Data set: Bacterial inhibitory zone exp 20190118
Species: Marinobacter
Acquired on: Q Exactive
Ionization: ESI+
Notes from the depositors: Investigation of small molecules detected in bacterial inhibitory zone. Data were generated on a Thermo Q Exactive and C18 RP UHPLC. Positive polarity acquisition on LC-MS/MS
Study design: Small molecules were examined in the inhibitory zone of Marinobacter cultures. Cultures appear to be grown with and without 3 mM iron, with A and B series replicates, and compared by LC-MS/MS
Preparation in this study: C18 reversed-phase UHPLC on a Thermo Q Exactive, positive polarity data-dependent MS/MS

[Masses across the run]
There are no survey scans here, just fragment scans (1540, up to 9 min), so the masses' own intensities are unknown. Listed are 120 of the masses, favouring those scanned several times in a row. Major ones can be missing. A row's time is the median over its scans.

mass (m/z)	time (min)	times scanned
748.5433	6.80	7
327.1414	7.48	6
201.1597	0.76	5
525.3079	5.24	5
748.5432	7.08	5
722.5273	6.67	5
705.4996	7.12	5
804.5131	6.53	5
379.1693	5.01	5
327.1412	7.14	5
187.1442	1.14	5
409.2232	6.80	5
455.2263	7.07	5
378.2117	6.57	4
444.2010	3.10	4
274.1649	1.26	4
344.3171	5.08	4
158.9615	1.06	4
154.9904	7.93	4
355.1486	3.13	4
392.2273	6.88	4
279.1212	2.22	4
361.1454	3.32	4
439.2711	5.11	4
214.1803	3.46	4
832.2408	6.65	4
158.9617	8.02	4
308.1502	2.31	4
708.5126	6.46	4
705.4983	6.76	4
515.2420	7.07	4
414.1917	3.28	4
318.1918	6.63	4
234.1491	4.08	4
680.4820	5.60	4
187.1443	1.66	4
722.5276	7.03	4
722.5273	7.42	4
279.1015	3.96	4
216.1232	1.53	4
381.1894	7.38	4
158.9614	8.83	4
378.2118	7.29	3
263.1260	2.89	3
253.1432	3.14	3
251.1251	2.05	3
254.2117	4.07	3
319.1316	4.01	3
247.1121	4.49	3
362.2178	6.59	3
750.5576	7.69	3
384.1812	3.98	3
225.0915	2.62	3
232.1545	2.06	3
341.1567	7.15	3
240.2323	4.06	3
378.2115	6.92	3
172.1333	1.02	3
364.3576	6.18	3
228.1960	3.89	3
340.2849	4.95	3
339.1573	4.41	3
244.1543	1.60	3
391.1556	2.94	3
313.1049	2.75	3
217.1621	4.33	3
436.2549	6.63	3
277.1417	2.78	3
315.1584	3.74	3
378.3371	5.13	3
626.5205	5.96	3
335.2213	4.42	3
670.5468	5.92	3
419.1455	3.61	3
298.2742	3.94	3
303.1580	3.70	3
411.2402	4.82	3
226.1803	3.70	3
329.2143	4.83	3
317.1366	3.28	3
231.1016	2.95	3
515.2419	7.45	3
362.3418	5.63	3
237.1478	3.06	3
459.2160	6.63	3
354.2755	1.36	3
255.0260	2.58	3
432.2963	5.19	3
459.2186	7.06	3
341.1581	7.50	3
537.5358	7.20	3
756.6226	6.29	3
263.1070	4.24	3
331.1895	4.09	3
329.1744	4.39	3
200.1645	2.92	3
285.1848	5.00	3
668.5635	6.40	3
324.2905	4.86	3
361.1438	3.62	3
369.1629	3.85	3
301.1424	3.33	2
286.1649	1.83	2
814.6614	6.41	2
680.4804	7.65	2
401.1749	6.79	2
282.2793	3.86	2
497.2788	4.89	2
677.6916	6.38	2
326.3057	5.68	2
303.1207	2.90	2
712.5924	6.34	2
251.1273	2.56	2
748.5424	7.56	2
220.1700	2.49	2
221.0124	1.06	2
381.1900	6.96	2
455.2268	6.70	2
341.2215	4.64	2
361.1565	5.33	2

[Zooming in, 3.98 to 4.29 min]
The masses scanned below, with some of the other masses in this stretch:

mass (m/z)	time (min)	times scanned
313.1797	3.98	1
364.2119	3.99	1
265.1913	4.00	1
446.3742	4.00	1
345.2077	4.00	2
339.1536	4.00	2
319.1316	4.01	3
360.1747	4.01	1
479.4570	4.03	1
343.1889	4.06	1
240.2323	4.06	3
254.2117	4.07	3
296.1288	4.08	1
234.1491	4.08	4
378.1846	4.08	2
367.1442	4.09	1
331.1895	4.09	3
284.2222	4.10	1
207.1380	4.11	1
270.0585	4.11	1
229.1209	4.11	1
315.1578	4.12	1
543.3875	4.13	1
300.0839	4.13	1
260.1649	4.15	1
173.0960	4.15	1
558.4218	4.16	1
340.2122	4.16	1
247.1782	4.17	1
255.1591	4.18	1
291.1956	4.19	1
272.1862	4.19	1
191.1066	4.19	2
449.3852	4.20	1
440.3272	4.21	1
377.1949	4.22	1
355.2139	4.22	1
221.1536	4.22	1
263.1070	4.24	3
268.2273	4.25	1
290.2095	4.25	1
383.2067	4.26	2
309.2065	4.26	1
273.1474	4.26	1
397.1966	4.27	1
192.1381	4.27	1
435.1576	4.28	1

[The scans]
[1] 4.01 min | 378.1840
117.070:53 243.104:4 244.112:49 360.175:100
Best ion formula, uncertain: C27H24NO+. This ion alone may not settle the call.
Annotated peaks:
m/z 117.070 C9H9+
m/z 244.112 C18H14N+
m/z 360.175 C27H22N+

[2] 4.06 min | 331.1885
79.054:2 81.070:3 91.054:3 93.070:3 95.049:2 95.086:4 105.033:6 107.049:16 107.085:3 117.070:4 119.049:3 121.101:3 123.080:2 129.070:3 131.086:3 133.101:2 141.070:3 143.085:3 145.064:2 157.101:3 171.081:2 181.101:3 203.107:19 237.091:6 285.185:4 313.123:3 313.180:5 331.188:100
Ion C20H27O4+, likely [M+H]+ of C20H26O4; structure open.
Annotated peaks:
m/z 79.054 C6H7+
m/z 81.070 C6H9+
m/z 91.054 C7H7+
m/z 93.070 C7H9+
m/z 95.049 C6H7O+
m/z 95.086 C7H11+
m/z 105.033 C7H5O+
m/z 107.049 C7H7O+
m/z 107.085 C8H11+
m/z 117.070 C9H9+
m/z 119.049 C8H7O+
m/z 121.101 C9H13+
m/z 123.080 C8H11O+
m/z 129.070 C10H9+
m/z 131.086 C10H11+
m/z 133.101 C10H13+
m/z 141.070 C11H9+
m/z 143.085 C11H11+
m/z 145.064 C10H9O+
m/z 157.101 C12H13+
m/z 171.081 C12H11O+
m/z 181.101 C14H13+
m/z 203.107 C13H15O2+
m/z 285.185 C19H25O2+
m/z 313.180 C20H25O3+
m/z 331.188 precursor

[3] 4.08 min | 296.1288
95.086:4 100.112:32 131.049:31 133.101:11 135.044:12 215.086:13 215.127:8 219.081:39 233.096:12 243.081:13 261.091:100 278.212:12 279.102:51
Ion C18H18NO3+, likely [M+NH4]+ of C18H14O3; structure open.
Annotated peaks:
m/z 95.086 C7H11+
m/z 131.049 C9H7O+
m/z 133.101 C10H13+
m/z 135.044 C8H7O2+
m/z 215.086 C17H11+
m/z 219.081 C16H11O+
m/z 233.096 C17H13O+
m/z 243.081 C18H11O+
m/z 261.091 C18H13O2+
m/z 279.102 C18H15O3+

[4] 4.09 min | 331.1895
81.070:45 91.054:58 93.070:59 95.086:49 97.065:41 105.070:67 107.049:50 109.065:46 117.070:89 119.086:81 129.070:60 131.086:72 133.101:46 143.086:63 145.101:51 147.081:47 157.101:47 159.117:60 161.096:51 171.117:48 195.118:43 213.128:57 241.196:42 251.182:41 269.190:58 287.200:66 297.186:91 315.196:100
Ion formula C20H27O4+; adduct and structure open.
Annotated peaks:
m/z 81.070 C6H9+
m/z 91.054 C7H7+
m/z 93.070 C7H9+
m/z 95.086 C7H11+
m/z 97.065 C6H9O+
m/z 105.070 C8H9+
m/z 107.049 C7H7O+
m/z 109.065 C7H9O+
m/z 117.070 C9H9+
m/z 119.086 C9H11+
m/z 129.070 C10H9+
m/z 131.086 C10H11+
m/z 133.101 C10H13+
m/z 143.086 C11H11+
m/z 145.101 C11H13+
m/z 147.081 C10H11O+
m/z 157.101 C12H13+
m/z 159.117 C12H15+
m/z 161.096 C11H13O+
m/z 171.117 C13H15+
m/z 195.118 C15H15+
m/z 213.128 C15H17O+
m/z 241.196 C18H25+
m/z 251.182 C19H23+
m/z 269.190 C19H25O+
m/z 287.200 C19H27O2+

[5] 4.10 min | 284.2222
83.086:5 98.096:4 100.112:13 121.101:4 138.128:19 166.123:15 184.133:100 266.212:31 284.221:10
Ion C16H30NO3+, likely [M+H]+ of C16H29NO3; structure open. Likely class: Fatty Acyls.
Annotated peaks:
m/z 83.086 C6H11+
m/z 98.096 C6H12N+
m/z 100.112 C6H14N+
m/z 121.101 C9H13+
m/z 138.128 C9H16N+
m/z 166.123 C10H16NO+
m/z 184.133 C10H18NO2+
m/z 266.212 C16H28NO2+
m/z 284.221 precursor
Chance of each structure for C16H29NO3 [M+H]+:
O=C(O)CCCCCCCCC(=O)NC1CCCCC1 (in silico), p=19%
not listed, p=81%

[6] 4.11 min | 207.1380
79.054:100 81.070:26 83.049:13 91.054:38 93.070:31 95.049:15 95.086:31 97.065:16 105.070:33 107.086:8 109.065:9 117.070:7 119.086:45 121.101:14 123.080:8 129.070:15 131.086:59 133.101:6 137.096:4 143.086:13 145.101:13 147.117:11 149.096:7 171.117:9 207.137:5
Ion formula C13H19O2+; adduct and structure open.
Annotated peaks:
m/z 79.054 C6H7+
m/z 81.070 C6H9+
m/z 83.049 C5H7O+
m/z 91.054 C7H7+
m/z 93.070 C7H9+
m/z 95.049 C6H7O+
m/z 95.086 C7H11+
m/z 97.065 C6H9O+
m/z 105.070 C8H9+
m/z 107.086 C8H11+
m/z 109.065 C7H9O+
m/z 117.070 C9H9+
m/z 119.086 C9H11+
m/z 121.101 C9H13+
m/z 123.080 C8H11O+
m/z 129.070 C10H9+
m/z 131.086 C10H11+
m/z 133.101 C10H13+
m/z 137.096 C9H13O+
m/z 143.086 C11H11+
m/z 145.101 C11H13+
m/z 147.117 C11H15+
m/z 149.096 C10H13O+
m/z 171.117 C13H15+
m/z 207.137 precursor

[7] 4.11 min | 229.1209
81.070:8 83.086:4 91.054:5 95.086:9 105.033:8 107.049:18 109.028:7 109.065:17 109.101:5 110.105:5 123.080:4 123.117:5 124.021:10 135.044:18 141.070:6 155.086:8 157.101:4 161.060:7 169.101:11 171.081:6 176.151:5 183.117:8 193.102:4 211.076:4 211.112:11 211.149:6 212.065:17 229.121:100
Ion formula C13H18NaO2+; adduct and structure open. This ion alone may not settle the call.
Annotated peaks:
m/z 81.070 C6H9+
m/z 83.086 C6H11+
m/z 91.054 C7H7+
m/z 95.086 C7H11+
m/z 105.033 C7H5O+
m/z 107.049 C7H7O+
m/z 109.028 C6H5O2+
m/z 109.065 C7H9O+
m/z 109.101 C8H13+
m/z 123.080 C8H11O+
m/z 123.117 C9H15+
m/z 135.044 C8H7O2+
m/z 141.070 C11H9+
m/z 155.086 C12H11+
m/z 157.101 C12H13+
m/z 169.101 C13H13+
m/z 229.121 precursor

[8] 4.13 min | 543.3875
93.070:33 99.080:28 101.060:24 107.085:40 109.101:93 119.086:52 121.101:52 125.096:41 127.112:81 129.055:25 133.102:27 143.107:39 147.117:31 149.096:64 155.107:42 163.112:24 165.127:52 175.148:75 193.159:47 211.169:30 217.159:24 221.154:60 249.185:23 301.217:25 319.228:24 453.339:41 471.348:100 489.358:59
Ion C30H55O8+, likely [M+H]+ of C30H54O8; structure open. Likely class: Prenol lipids.
Annotated peaks:
m/z 93.070 C7H9+
m/z 99.080 C6H11O+
m/z 101.060 C5H9O2+
m/z 107.085 C8H11+
m/z 109.101 C8H13+
m/z 119.086 C9H11+
m/z 121.101 C9H13+
m/z 125.096 C8H13O+
m/z 127.112 C8H15O+
m/z 129.055 C6H9O3+
m/z 133.102 C10H13+
m/z 143.107 C8H15O2+
m/z 147.117 C11H15+
m/z 149.096 C10H13O+
m/z 155.107 C9H15O2+
m/z 163.112 C11H15O+
m/z 165.127 C11H17O+
m/z 175.148 C13H19+
m/z 193.159 C13H21O+
m/z 211.169 C13H23O2+
m/z 217.159 C15H21O+
m/z 221.154 C14H21O2+
m/z 249.185 C16H25O2+
m/z 471.348 C30H47O4+
m/z 489.358 C30H49O5+

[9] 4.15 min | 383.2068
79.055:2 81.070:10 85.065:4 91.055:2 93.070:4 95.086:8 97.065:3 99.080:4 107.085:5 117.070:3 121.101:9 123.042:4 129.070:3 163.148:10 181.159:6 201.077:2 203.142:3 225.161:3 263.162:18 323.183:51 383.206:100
Low-mass fragments fit 163.148 C12H19+, 129.070 C10H9+, 121.101 C9H13+, 117.070 C9H9+, 95.086 C7H11+, 93.070 C7H9+, 81.070 C6H9+. No confident formula. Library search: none. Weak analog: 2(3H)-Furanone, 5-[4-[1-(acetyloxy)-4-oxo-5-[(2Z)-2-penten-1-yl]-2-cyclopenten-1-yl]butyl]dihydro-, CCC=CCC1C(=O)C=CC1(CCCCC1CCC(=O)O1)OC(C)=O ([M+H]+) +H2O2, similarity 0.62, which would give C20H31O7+.

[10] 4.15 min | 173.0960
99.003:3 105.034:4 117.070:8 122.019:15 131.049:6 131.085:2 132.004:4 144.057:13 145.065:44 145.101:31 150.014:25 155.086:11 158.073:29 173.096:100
Ion formula C12H13O+; adduct and structure open.
Annotated peaks:
m/z 105.034 C7H5O+
m/z 117.070 C9H9+
m/z 131.049 C9H7O+
m/z 131.085 C10H11+
m/z 145.065 C10H9O+
m/z 145.101 C11H13+
m/z 155.086 C12H11+
m/z 173.096 precursor

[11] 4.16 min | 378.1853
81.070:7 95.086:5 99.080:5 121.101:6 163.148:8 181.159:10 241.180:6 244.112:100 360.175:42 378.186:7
Losses from the precursor: H2O to 360.175. Low-mass fragments fit 163.148 C12H19+, 121.101 C9H13+, 95.086 C7H11+, 81.070 C6H9+. Ranked ion formulas (unconfirmed): C15H28N3O8+, score 0.36; C17H33NO4PS+, score 0.17. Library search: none.

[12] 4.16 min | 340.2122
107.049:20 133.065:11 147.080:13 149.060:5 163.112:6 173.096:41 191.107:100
Ion formula C18H30NO5+; adduct and structure open.
Annotated peaks:
m/z 107.049 C7H7O+
m/z 133.065 C9H9O+
m/z 147.080 C10H11O+
m/z 149.060 C9H9O2+
m/z 163.112 C11H15O+
m/z 173.096 C12H13O+
m/z 191.107 C12H15O2+

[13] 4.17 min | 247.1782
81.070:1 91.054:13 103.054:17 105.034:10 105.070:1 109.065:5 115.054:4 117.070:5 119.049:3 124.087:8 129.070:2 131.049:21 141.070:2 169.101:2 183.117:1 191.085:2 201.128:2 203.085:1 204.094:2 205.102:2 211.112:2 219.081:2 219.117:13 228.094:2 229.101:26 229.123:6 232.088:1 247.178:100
Low-mass fragments fit 81.070 C6H9+. No confident formula. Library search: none.

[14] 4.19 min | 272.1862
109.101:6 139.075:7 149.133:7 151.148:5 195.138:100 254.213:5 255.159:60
Ion C14H26NO4+, likely [M+NH4]+ of C14H22O4; structure open.
Annotated peaks:
m/z 109.101 C8H13+
m/z 139.075 C8H11O2+
m/z 149.133 C11H17+
m/z 151.148 C11H19+
m/z 195.138 C12H19O2+
m/z 255.159 C14H23O4+
Chance of each structure for C14H22O4 [M+NH4]+:
CCC1(C(C)C)OC(=O)C(=C(C)OC(C)=O)C1C, p=17%
CC(C)(C)CC(C)(C)C1=CC(=O)OC1CC(=O)O, p=6%
CCC1(CC)OC(=O)C(=C(C)OC(C)=O)C1(C)C, p=5%
not listed, p=72%

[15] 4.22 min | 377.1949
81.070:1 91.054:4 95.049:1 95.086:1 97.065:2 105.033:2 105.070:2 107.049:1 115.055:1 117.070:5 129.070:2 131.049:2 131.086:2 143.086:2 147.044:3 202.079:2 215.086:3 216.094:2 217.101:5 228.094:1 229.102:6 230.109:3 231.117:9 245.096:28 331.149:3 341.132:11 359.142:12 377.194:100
Ion formula C19H30NaO6+; adduct and structure open. This ion alone may not settle the call.

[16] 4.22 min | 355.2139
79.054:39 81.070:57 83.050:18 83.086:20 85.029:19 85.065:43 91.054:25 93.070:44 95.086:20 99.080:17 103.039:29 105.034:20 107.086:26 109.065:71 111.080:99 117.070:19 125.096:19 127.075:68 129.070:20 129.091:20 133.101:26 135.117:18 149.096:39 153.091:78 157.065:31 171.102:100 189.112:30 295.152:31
Ion C19H31O6+, likely [M+H]+ of C19H30O6; structure open.
Annotated peaks:
m/z 79.054 C6H7+
m/z 81.070 C6H9+
m/z 83.050 C5H7O+
m/z 83.086 C6H11+
m/z 85.029 C4H5O2+
m/z 85.065 C5H9O+
m/z 91.054 C7H7+
m/z 93.070 C7H9+
m/z 95.086 C7H11+
m/z 99.080 C6H11O+
m/z 103.039 C4H7O3+
m/z 105.034 C7H5O+
m/z 107.086 C8H11+
m/z 109.065 C7H9O+
m/z 111.080 C7H11O+
m/z 117.070 C9H9+
m/z 125.096 C8H13O+
m/z 127.075 C7H11O2+
m/z 129.070 C10H9+
m/z 129.091 C7H13O2+
m/z 133.101 C10H13+
m/z 135.117 C10H15+
m/z 149.096 C10H13O+
m/z 153.091 C9H13O2+
m/z 157.065 C11H9O+
m/z 171.102 C9H15O3+
m/z 189.112 C9H17O4+
m/z 295.152 C16H23O5+

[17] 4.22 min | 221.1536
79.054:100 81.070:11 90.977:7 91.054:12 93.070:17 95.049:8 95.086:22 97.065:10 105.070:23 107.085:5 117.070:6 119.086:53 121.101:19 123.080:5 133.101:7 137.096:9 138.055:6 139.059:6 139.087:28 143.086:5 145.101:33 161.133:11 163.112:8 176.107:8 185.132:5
Ion C14H21O2+, likely [M+H]+ of C14H20O2; structure open.
Annotated peaks:
m/z 79.054 C6H7+
m/z 81.070 C6H9+
m/z 91.054 C7H7+
m/z 93.070 C7H9+
m/z 95.049 C6H7O+
m/z 95.086 C7H11+
m/z 97.065 C6H9O+
m/z 105.070 C8H9+
m/z 107.085 C8H11+
m/z 117.070 C9H9+
m/z 119.086 C9H11+
m/z 121.101 C9H13+
m/z 123.080 C8H11O+
m/z 133.101 C10H13+
m/z 137.096 C9H13O+
m/z 143.086 C11H11+
m/z 145.101 C11H13+
m/z 161.133 C12H17+
m/z 163.112 C11H15O+
m/z 185.132 C14H17+

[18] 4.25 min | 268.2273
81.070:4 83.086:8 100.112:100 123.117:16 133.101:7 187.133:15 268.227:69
Ion formula C16H30NO2+; adduct and structure open.
Annotated peaks:
m/z 81.070 C6H9+
m/z 83.086 C6H11+
m/z 100.112 C6H14N+
m/z 123.117 C9H15+
m/z 133.101 C10H13+
m/z 268.227 precursor

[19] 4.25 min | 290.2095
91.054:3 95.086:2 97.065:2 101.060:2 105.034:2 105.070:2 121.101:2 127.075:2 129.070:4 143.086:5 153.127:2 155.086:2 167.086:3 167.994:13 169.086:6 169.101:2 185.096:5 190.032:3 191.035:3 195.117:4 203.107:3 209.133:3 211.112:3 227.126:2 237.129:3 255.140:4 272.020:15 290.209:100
Ion formula C16H29NNaO2+; adduct and structure open. This ion alone may not settle the call.

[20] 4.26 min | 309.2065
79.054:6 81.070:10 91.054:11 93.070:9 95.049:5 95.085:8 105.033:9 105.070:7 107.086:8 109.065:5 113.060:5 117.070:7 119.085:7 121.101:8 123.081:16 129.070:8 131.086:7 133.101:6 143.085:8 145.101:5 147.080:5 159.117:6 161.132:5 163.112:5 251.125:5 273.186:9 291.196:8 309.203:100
Best ion formula, uncertain: C18H29O4+. This spectrum alone may not be enough to confirm it.
Annotated peaks:
m/z 79.054 C6H7+
m/z 81.070 C6H9+
m/z 91.054 C7H7+
m/z 93.070 C7H9+
m/z 95.049 C6H7O+
m/z 95.085 C7H11+
m/z 105.033 C7H5O+
m/z 105.070 C8H9+
m/z 107.086 C8H11+
m/z 109.065 C7H9O+
m/z 113.060 C6H9O2+
m/z 117.070 C9H9+
m/z 119.085 C9H11+
m/z 121.101 C9H13+
m/z 123.081 C8H11O+
m/z 129.070 C10H9+
m/z 131.086 C10H11+
m/z 133.101 C10H13+
m/z 143.085 C11H11+
m/z 145.101 C11H13+
m/z 147.080 C10H11O+
m/z 159.117 C12H15+
m/z 161.132 C12H17+
m/z 163.112 C11H15O+
m/z 273.186 C18H25O2+
m/z 291.196 C18H27O3+
m/z 309.203 precursor

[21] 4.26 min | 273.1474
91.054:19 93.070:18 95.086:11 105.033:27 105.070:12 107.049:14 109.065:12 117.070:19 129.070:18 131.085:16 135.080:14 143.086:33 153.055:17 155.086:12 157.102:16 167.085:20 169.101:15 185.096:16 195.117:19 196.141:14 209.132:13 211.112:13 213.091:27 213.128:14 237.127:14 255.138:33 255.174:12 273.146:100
Best ion formula, uncertain: C17H21O3+.
Annotated peaks:
m/z 91.054 C7H7+
m/z 93.070 C7H9+
m/z 95.086 C7H11+
m/z 105.033 C7H5O+
m/z 105.070 C8H9+
m/z 107.049 C7H7O+
m/z 109.065 C7H9O+
m/z 117.070 C9H9+
m/z 129.070 C10H9+
m/z 131.085 C10H11+
m/z 135.080 C9H11O+
m/z 143.086 C11H11+
m/z 153.055 C8H9O3+
m/z 155.086 C12H11+
m/z 157.102 C12H13+
m/z 167.085 C13H11+
m/z 169.101 C13H13+
m/z 185.096 C13H13O+
m/z 195.117 C15H15+
m/z 209.132 C16H17+
m/z 211.112 C15H15O+
m/z 213.091 C14H13O2+
m/z 213.128 C15H17O+
m/z 237.127 C17H17O+
m/z 255.138 C17H19O2+
m/z 273.146 precursor

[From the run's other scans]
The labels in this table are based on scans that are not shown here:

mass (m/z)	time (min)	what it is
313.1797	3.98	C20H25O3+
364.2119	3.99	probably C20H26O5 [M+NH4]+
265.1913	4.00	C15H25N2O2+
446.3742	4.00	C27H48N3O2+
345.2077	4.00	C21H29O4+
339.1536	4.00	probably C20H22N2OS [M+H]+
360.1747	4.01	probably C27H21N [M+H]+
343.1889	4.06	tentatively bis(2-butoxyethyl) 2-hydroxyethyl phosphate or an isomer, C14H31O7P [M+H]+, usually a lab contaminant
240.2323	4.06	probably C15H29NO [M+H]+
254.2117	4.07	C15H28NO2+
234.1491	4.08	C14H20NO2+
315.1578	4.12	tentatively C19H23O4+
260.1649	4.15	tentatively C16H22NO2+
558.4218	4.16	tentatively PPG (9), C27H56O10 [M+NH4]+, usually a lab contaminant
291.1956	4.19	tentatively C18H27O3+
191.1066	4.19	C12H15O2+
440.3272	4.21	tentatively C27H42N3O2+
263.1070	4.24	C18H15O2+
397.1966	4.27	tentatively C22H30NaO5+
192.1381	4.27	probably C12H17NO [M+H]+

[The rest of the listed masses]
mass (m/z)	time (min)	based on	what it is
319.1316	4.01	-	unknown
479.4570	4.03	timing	probably [2M+H]+ of the molecule that gives 240.2323 (C15H29NO)
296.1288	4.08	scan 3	probably C18H14O3 [M+NH4]+
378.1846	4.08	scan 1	tentatively C27H24NO+
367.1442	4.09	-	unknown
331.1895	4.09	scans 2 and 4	probably C20H26O4 [M+H]+
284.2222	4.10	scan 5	probably C16H29NO3 [M+H]+
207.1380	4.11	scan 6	C13H19O2+
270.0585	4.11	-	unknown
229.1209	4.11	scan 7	probably C13H18NaO2+
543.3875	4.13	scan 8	probably C30H54O8 [M+H]+
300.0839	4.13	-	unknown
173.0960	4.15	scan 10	C12H13O+
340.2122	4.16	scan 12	C18H30NO5+
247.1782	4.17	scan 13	unknown
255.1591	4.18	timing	probably [M+H]+ of the molecule that gives 272.1862 (C14H22O4)
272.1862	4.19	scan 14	probably C14H22O4 [M+NH4]+
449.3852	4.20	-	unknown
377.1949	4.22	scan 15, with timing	probably [M+Na]+ of the molecule that gives 355.2139 (C19H30O6)
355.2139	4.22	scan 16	probably C19H30O6 [M+H]+
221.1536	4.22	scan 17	probably C14H20O2 [M+H]+
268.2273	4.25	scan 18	C16H30NO2+
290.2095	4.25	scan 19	probably C16H29NNaO2+
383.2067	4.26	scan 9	unknown
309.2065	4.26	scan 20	tentatively C18H29O4+
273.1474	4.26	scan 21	tentatively C17H21O3+
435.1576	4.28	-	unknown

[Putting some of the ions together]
- At 4.06 min, 2 masses probably come from one molecule, C15H29NO: 240.2323 [M+H]+ and 479.4570 [2M+H]+.
- At 4.19 min, 2 masses probably come from one molecule, C14H22O4: 272.1862 [M+NH4]+ and 255.1591 [M+H]+.
- At 4.22 min, 2 masses probably come from one molecule, C19H30O6: 355.2139 [M+H]+ and 377.1949 [M+Na]+.